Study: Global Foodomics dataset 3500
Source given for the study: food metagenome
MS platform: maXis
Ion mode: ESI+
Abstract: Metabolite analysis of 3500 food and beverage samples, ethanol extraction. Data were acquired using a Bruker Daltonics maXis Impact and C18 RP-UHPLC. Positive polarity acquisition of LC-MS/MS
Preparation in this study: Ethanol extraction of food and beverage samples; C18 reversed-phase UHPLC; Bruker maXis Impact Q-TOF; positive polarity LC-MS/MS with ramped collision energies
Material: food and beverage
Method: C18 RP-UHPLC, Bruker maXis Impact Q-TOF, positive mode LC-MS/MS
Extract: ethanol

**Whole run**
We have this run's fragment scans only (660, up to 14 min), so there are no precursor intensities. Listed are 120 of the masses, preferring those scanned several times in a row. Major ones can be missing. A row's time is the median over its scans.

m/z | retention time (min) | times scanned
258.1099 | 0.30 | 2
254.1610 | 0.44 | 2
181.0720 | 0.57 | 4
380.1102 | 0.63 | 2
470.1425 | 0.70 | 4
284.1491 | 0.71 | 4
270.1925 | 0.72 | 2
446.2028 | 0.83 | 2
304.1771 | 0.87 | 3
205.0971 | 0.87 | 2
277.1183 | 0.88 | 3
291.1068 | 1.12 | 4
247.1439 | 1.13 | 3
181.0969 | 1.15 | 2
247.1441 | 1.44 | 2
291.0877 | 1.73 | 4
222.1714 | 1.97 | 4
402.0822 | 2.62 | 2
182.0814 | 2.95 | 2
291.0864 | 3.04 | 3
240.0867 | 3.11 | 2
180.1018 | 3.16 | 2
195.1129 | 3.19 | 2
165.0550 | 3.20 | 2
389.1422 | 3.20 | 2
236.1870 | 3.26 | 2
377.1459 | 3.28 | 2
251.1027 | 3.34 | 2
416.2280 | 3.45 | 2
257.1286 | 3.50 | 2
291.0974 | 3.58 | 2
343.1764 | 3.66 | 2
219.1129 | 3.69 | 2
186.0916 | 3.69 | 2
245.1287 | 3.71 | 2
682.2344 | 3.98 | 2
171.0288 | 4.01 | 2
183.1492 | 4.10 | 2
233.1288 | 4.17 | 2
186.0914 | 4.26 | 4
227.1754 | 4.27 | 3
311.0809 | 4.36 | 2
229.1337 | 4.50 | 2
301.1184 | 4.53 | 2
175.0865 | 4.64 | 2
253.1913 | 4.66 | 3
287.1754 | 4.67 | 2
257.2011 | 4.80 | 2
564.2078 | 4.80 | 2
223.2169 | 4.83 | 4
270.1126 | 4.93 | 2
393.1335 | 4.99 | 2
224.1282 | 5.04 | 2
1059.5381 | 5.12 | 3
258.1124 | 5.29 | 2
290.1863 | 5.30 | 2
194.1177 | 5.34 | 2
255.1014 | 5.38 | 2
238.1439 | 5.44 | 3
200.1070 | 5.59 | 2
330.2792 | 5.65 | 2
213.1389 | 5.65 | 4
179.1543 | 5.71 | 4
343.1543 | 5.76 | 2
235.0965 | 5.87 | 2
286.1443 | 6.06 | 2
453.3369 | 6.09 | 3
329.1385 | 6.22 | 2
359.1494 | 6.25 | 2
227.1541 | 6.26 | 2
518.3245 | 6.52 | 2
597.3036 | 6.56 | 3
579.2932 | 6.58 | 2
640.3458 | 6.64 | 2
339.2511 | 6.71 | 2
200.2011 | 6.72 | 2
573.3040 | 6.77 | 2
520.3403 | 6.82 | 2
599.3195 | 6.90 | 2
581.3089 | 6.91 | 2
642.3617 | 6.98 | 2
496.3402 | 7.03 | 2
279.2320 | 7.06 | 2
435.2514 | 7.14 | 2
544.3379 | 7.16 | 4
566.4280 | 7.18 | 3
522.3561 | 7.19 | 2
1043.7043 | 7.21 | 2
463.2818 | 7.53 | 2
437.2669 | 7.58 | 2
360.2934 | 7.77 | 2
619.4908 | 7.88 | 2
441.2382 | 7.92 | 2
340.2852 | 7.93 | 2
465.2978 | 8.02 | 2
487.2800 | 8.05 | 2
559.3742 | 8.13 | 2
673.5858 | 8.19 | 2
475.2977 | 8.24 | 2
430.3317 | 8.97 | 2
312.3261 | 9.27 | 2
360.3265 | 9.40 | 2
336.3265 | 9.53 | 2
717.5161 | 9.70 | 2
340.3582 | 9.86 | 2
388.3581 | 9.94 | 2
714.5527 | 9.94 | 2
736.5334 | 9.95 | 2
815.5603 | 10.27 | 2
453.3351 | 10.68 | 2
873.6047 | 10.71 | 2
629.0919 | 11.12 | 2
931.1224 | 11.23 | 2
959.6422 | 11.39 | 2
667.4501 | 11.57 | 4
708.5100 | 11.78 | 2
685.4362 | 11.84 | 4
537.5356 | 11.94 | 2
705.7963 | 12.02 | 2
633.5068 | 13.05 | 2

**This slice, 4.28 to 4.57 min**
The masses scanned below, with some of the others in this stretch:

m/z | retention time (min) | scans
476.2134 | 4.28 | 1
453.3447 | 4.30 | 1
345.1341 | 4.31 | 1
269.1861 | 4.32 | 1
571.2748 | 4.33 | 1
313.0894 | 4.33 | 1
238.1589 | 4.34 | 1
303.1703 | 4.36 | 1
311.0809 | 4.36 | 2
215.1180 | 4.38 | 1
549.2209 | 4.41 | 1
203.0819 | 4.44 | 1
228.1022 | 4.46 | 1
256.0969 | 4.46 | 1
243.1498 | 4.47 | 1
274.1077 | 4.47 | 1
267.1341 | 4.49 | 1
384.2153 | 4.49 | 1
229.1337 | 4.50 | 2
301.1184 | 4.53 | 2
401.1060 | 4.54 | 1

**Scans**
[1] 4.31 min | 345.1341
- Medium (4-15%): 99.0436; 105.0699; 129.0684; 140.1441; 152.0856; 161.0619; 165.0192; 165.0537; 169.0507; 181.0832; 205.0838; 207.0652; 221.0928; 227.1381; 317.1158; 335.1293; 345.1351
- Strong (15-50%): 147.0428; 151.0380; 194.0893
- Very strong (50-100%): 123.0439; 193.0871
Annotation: Ion formula probably C19H21O6+. This scan alone may not settle the call.
Annotated peaks:
  99.0436 C5H7O2+
  105.0699 C8H9+
  123.0439 C7H7O2+
  165.0192 C8H5O4+
  169.0507 C8H9O4+
  193.0871 C11H13O3+
  207.0652 C11H11O4+
  345.1351 C19H21O6+ (precursor)

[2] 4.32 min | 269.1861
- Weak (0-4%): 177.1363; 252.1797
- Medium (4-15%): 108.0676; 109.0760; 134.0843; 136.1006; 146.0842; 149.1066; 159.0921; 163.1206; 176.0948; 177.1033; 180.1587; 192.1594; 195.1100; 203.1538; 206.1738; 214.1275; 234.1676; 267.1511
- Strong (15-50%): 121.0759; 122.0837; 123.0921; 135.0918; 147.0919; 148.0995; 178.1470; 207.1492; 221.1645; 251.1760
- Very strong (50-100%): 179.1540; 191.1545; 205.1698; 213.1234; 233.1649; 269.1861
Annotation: Ion C14H25N2O3+, likely [M+H]+ of C14H24N2O3; structure open. Class: Diazines.
Annotated peaks:
  109.0760 C6H9N2+
  121.0759 C7H9N2+
  122.0837 C7H10N2+•
  123.0921 C7H11N2+
  135.0918 C8H11N2+
  147.0919 C9H11N2+
  148.0995 C9H12N2+•
  149.1066 C9H13N2+
  178.1470 C11H18N2+•
  179.1540 C11H19N2+
  191.1545 C12H19N2+
  203.1538 C13H19N2+
  205.1698 C13H21N2+
  207.1492 C12H19N2O+
  213.1234 C10H17N2O3+
  221.1645 C13H21N2O+
  233.1649 C14H21N2O+
  251.1760 C14H23N2O2+
  269.1861 C14H25N2O3+ (precursor)

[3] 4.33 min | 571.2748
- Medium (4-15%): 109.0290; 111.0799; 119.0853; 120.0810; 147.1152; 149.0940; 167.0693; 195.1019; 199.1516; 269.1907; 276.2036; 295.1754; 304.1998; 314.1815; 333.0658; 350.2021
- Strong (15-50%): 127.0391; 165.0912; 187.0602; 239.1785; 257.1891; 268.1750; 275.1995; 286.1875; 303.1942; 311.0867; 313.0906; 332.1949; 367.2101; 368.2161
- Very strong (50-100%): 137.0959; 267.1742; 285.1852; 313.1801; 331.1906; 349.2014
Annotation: Ion C28H43O12+, likely [M+H]+ of C28H42O12; structure open.
Annotated peaks:
  109.0290 C6H5O2+
  111.0799 C7H11O+
  119.0853 C9H11+
  127.0391 C6H7O3+
  137.0959 C9H13O+
  165.0912 C10H13O2+
  187.0602 C8H11O5+
  195.1019 C11H15O3+
  267.1742 C19H23O+
  269.1907 C19H25O+
  285.1852 C19H25O2+
  295.1754 C13H27O7+
  313.1801 C20H25O3+
  331.1906 C20H27O4+
  349.2014 C20H29O5+

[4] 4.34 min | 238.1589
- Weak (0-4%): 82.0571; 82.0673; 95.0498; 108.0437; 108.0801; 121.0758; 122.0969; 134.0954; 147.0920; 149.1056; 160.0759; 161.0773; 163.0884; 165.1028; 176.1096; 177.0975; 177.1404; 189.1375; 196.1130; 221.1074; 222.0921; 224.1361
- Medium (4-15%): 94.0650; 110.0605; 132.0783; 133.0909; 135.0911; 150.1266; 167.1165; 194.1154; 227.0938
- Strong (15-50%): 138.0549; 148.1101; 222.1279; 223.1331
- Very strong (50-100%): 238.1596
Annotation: Fragments with one fitting formula: 122.0969 C8H12N+, 94.0650 C6H8N+.

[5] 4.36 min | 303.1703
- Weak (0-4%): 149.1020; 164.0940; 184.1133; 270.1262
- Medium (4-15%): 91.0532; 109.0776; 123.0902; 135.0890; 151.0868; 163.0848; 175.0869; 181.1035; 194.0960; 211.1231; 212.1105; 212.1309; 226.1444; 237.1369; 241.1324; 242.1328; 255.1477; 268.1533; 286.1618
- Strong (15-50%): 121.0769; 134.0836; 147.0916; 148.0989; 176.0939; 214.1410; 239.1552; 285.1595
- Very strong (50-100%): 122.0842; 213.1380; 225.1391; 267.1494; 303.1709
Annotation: Ion C17H23N2O3+, likely [M+H]+ of C17H22N2O3; structure open.
Annotated peaks:
  121.0769 C7H9N2+
  122.0842 C7H10N2+•
  134.0836 C8H10N2+•
  147.0916 C9H11N2+
  148.0989 C9H12N2+•
  151.0868 C8H11N2O+
  175.0869 C10H11N2O+
  176.0939 C10H12N2O+•
  194.0960 C14H12N+
  211.1231 C14H15N2+
  212.1309 C14H16N2+•
  213.1380 C14H17N2+
  225.1391 C15H17N2+
  239.1552 C16H19N2+
  267.1494 C17H19N2O+
  285.1595 C17H21N2O2+
  303.1709 C17H23N2O3+ (precursor)

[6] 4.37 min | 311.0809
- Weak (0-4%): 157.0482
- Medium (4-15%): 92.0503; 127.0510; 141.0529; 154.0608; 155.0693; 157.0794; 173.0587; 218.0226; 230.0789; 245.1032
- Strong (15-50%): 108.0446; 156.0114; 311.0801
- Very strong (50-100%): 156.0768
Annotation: Likely Sulfadimethoxine, COc1cc(NS(=O)(=O)c2ccc(N)cc2)nc(OC)n1 (C12H14N4O4S, [M+H]+). Class: Benzene and substituted derivatives.
Chance of each structure for C12H14N4O4S [M+H]+:
  Sulfadimethoxine, COc1cc(NS(=O)(=O)c2ccc(N)cc2)nc(OC)n1 (0.79)
  sulphamoprine, COc1cc(OC)nc(NS(=O)(=O)c2ccc(N)cc2)n1 (0.09)
  Sulfadoxine, COc1ncnc(NS(=O)(=O)c2ccc(N)cc2)c1OC (0.05)
  not listed (0.07)
Annotated peaks:
  92.0503 C6H6N+
  108.0446 C6H6NO+
  127.0510 C5H7N2O2+
  154.0608 C6H8N3O2+
  156.0114 C6H6NO2S+
  156.0768 C6H10N3O2+
  218.0226 C6H8N3O4S+
  245.1032 C12H13N4O2+
  311.0801 C12H15N4O4S+ (precursor)

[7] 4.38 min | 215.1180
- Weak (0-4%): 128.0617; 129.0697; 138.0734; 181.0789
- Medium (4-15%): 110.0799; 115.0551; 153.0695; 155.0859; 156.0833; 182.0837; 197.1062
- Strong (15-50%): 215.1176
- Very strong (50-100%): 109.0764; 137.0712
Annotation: Ion C13H15N2O+, likely [M+H]+ of C13H14N2O; structure open.
Chance of each structure for C13H14N2O [M+H]+:
  Butrepyrazinone, Cc1nc(Cc2ccccc2)c(=O)[nH]c1C (0.17)
  not listed (0.83)
Annotated peaks:
  109.0764 C6H9N2+
  115.0551 C9H7+
  137.0712 C7H9N2O+
  153.0695 C12H9+
  155.0859 C12H11+
  215.1176 C13H15N2O+ (precursor)

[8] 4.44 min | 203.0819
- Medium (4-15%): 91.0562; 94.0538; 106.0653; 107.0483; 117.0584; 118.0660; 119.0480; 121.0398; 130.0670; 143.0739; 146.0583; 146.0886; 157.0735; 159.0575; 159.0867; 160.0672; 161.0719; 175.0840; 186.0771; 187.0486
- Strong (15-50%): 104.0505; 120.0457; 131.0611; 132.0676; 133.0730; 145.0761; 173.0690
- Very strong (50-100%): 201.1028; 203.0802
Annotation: Neutral losses: C2H2O to 161.0719. Fragments with one fitting formula: 145.0761 C9H9N2+, 131.0611 C8H7N2+, 106.0653 C7H8N+.

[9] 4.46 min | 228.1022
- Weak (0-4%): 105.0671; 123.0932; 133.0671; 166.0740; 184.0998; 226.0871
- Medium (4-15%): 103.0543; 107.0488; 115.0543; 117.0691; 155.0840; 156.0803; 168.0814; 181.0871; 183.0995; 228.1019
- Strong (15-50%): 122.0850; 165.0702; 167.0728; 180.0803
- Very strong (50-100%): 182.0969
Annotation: Ion C14H14NO2+, likely [M+H]+ of C14H13NO2; structure open.
Annotated peaks:
  103.0543 C8H7+
  107.0488 C7H7O+
  115.0543 C9H7+
  117.0691 C9H9+
  156.0803 C11H10N+
  165.0702 C13H9+
  167.0728 C12H9N+•
  168.0814 C12H10N+
  180.0803 C13H10N+
  182.0969 C13H12N+
  228.1019 C14H14NO2+ (precursor)

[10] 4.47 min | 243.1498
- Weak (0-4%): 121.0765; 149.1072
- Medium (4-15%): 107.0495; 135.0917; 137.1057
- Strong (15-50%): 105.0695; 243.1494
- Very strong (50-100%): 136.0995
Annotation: Ion C15H19N2O+, likely [M+H]+ of C15H18N2O; structure open.
Annotated peaks:
  105.0695 C8H9+
  107.0495 C7H7O+
  135.0917 C8H11N2+
  136.0995 C8H12N2+•
  243.1494 C15H19N2O+ (precursor)

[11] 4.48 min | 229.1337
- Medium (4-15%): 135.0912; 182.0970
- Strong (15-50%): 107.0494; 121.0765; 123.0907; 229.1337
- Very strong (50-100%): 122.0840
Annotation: Ion C14H17N2O+, likely [M+H]+ of C14H16N2O; structure open.
Annotated peaks:
  107.0494 C7H7O+
  121.0765 C7H9N2+
  122.0840 C7H10N2+•
  135.0912 C8H11N2+
  182.0970 C13H12N+
  229.1337 C14H17N2O+ (precursor)

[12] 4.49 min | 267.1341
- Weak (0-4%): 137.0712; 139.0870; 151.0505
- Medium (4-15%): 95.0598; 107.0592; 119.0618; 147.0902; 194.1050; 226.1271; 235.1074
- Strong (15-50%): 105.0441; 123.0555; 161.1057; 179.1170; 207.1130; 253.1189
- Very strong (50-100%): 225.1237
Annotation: Ion C13H19N2O4+, likely [M+H]+ of C13H18N2O4; structure open. Class: Carboxylic acids and derivatives.
Chance of each structure for C13H18N2O4 [M+H]+:
  COC(=O)c1cc(NC(CC(C)C)C(=O)O)ccn1 (0.20)
  COC(=O)c1ccc(NC(CC(C)C)C(=O)O)cn1 (in silico) (0.17)
  not listed (0.63)
Annotated peaks:
  95.0598 C5H7N2+
  105.0441 C6H5N2+
  123.0555 C6H7N2O+
  194.1050 C10H14N2O2+•
  207.1130 C11H15N2O2+
  225.1237 C11H17N2O3+
  235.1074 C12H15N2O3+
  253.1189 C12H17N2O4+

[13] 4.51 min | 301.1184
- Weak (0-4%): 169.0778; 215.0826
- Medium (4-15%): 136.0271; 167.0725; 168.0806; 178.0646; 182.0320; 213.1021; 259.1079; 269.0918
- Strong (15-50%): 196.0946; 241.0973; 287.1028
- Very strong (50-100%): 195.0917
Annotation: Ion C16H17N2O4+, likely [M+H]+ of C16H16N2O4; structure open. Class: Carboxylic acids and derivatives.
Chance of each structure for C16H16N2O4 [M+H]+:
  COC(=O)c1ccc(NC(Cc2ccccc2)C(=O)O)cn1 (in silico) (0.22)
  not listed (0.78)
Annotated peaks:
  168.0806 C12H10N+
  178.0646 C13H8N+
  182.0320 C7H6N2O4+•
  195.0917 C13H11N2+
  213.1021 C13H13N2O+
  241.0973 C14H13N2O2+
  259.1079 C14H15N2O3+
  269.0918 C15H13N2O3+
  287.1028 C15H15N2O4+

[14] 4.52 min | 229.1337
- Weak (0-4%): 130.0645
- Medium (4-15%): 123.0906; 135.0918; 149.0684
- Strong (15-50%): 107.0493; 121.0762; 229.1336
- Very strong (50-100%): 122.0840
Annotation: Ion C14H17N2O+, likely [M+H]+ of C14H16N2O; structure open.
Annotated peaks:
  107.0493 C7H7O+
  121.0762 C7H9N2+
  122.0840 C7H10N2+•
  135.0918 C8H11N2+
  229.1336 C14H17N2O+ (precursor)

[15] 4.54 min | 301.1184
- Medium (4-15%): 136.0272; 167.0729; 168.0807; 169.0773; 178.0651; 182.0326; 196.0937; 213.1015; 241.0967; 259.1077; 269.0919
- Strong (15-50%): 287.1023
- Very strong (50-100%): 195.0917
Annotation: Ion C16H17N2O4+, likely [M+H]+ of C16H16N2O4; structure open. Class: Carboxylic acids and derivatives.
Chance of each structure for C16H16N2O4 [M+H]+:
  COC(=O)c1ccc(NC(Cc2ccccc2)C(=O)O)cn1 (in silico) (0.22)
  not listed (0.78)
Annotated peaks:
  168.0807 C12H10N+
  178.0651 C13H8N+
  182.0326 C7H6N2O4+•
  195.0917 C13H11N2+
  241.0967 C14H13N2O2+
  259.1077 C14H15N2O3+
  269.0919 C15H13N2O3+
  287.1023 C15H15N2O4+

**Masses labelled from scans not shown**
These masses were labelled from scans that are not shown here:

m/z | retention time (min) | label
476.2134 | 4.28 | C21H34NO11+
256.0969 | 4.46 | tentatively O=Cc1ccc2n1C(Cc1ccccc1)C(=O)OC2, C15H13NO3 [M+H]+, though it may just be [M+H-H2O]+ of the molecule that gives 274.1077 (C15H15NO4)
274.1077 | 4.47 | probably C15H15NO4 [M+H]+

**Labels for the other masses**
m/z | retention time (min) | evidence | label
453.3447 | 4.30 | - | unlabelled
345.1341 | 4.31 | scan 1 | tentatively C19H21O6+
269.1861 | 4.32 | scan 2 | probably C14H24N2O3 [M+H]+
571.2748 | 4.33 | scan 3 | probably C28H42O12 [M+H]+
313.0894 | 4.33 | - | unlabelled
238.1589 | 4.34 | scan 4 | unlabelled
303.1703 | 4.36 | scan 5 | probably C17H22N2O3 [M+H]+
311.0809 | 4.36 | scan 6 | likely Sulfadimethoxine, C12H14N4O4S [M+H]+, often an added standard
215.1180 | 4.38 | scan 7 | probably C13H14N2O [M+H]+
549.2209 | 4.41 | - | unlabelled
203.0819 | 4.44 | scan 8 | unlabelled
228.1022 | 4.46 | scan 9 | probably C14H13NO2 [M+H]+
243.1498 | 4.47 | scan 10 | probably C15H18N2O [M+H]+
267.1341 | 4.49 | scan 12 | probably C13H18N2O4 [M+H]+
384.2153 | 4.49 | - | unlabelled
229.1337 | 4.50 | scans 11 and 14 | probably C14H16N2O [M+H]+
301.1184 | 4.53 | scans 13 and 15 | probably C16H16N2O4 [M+H]+
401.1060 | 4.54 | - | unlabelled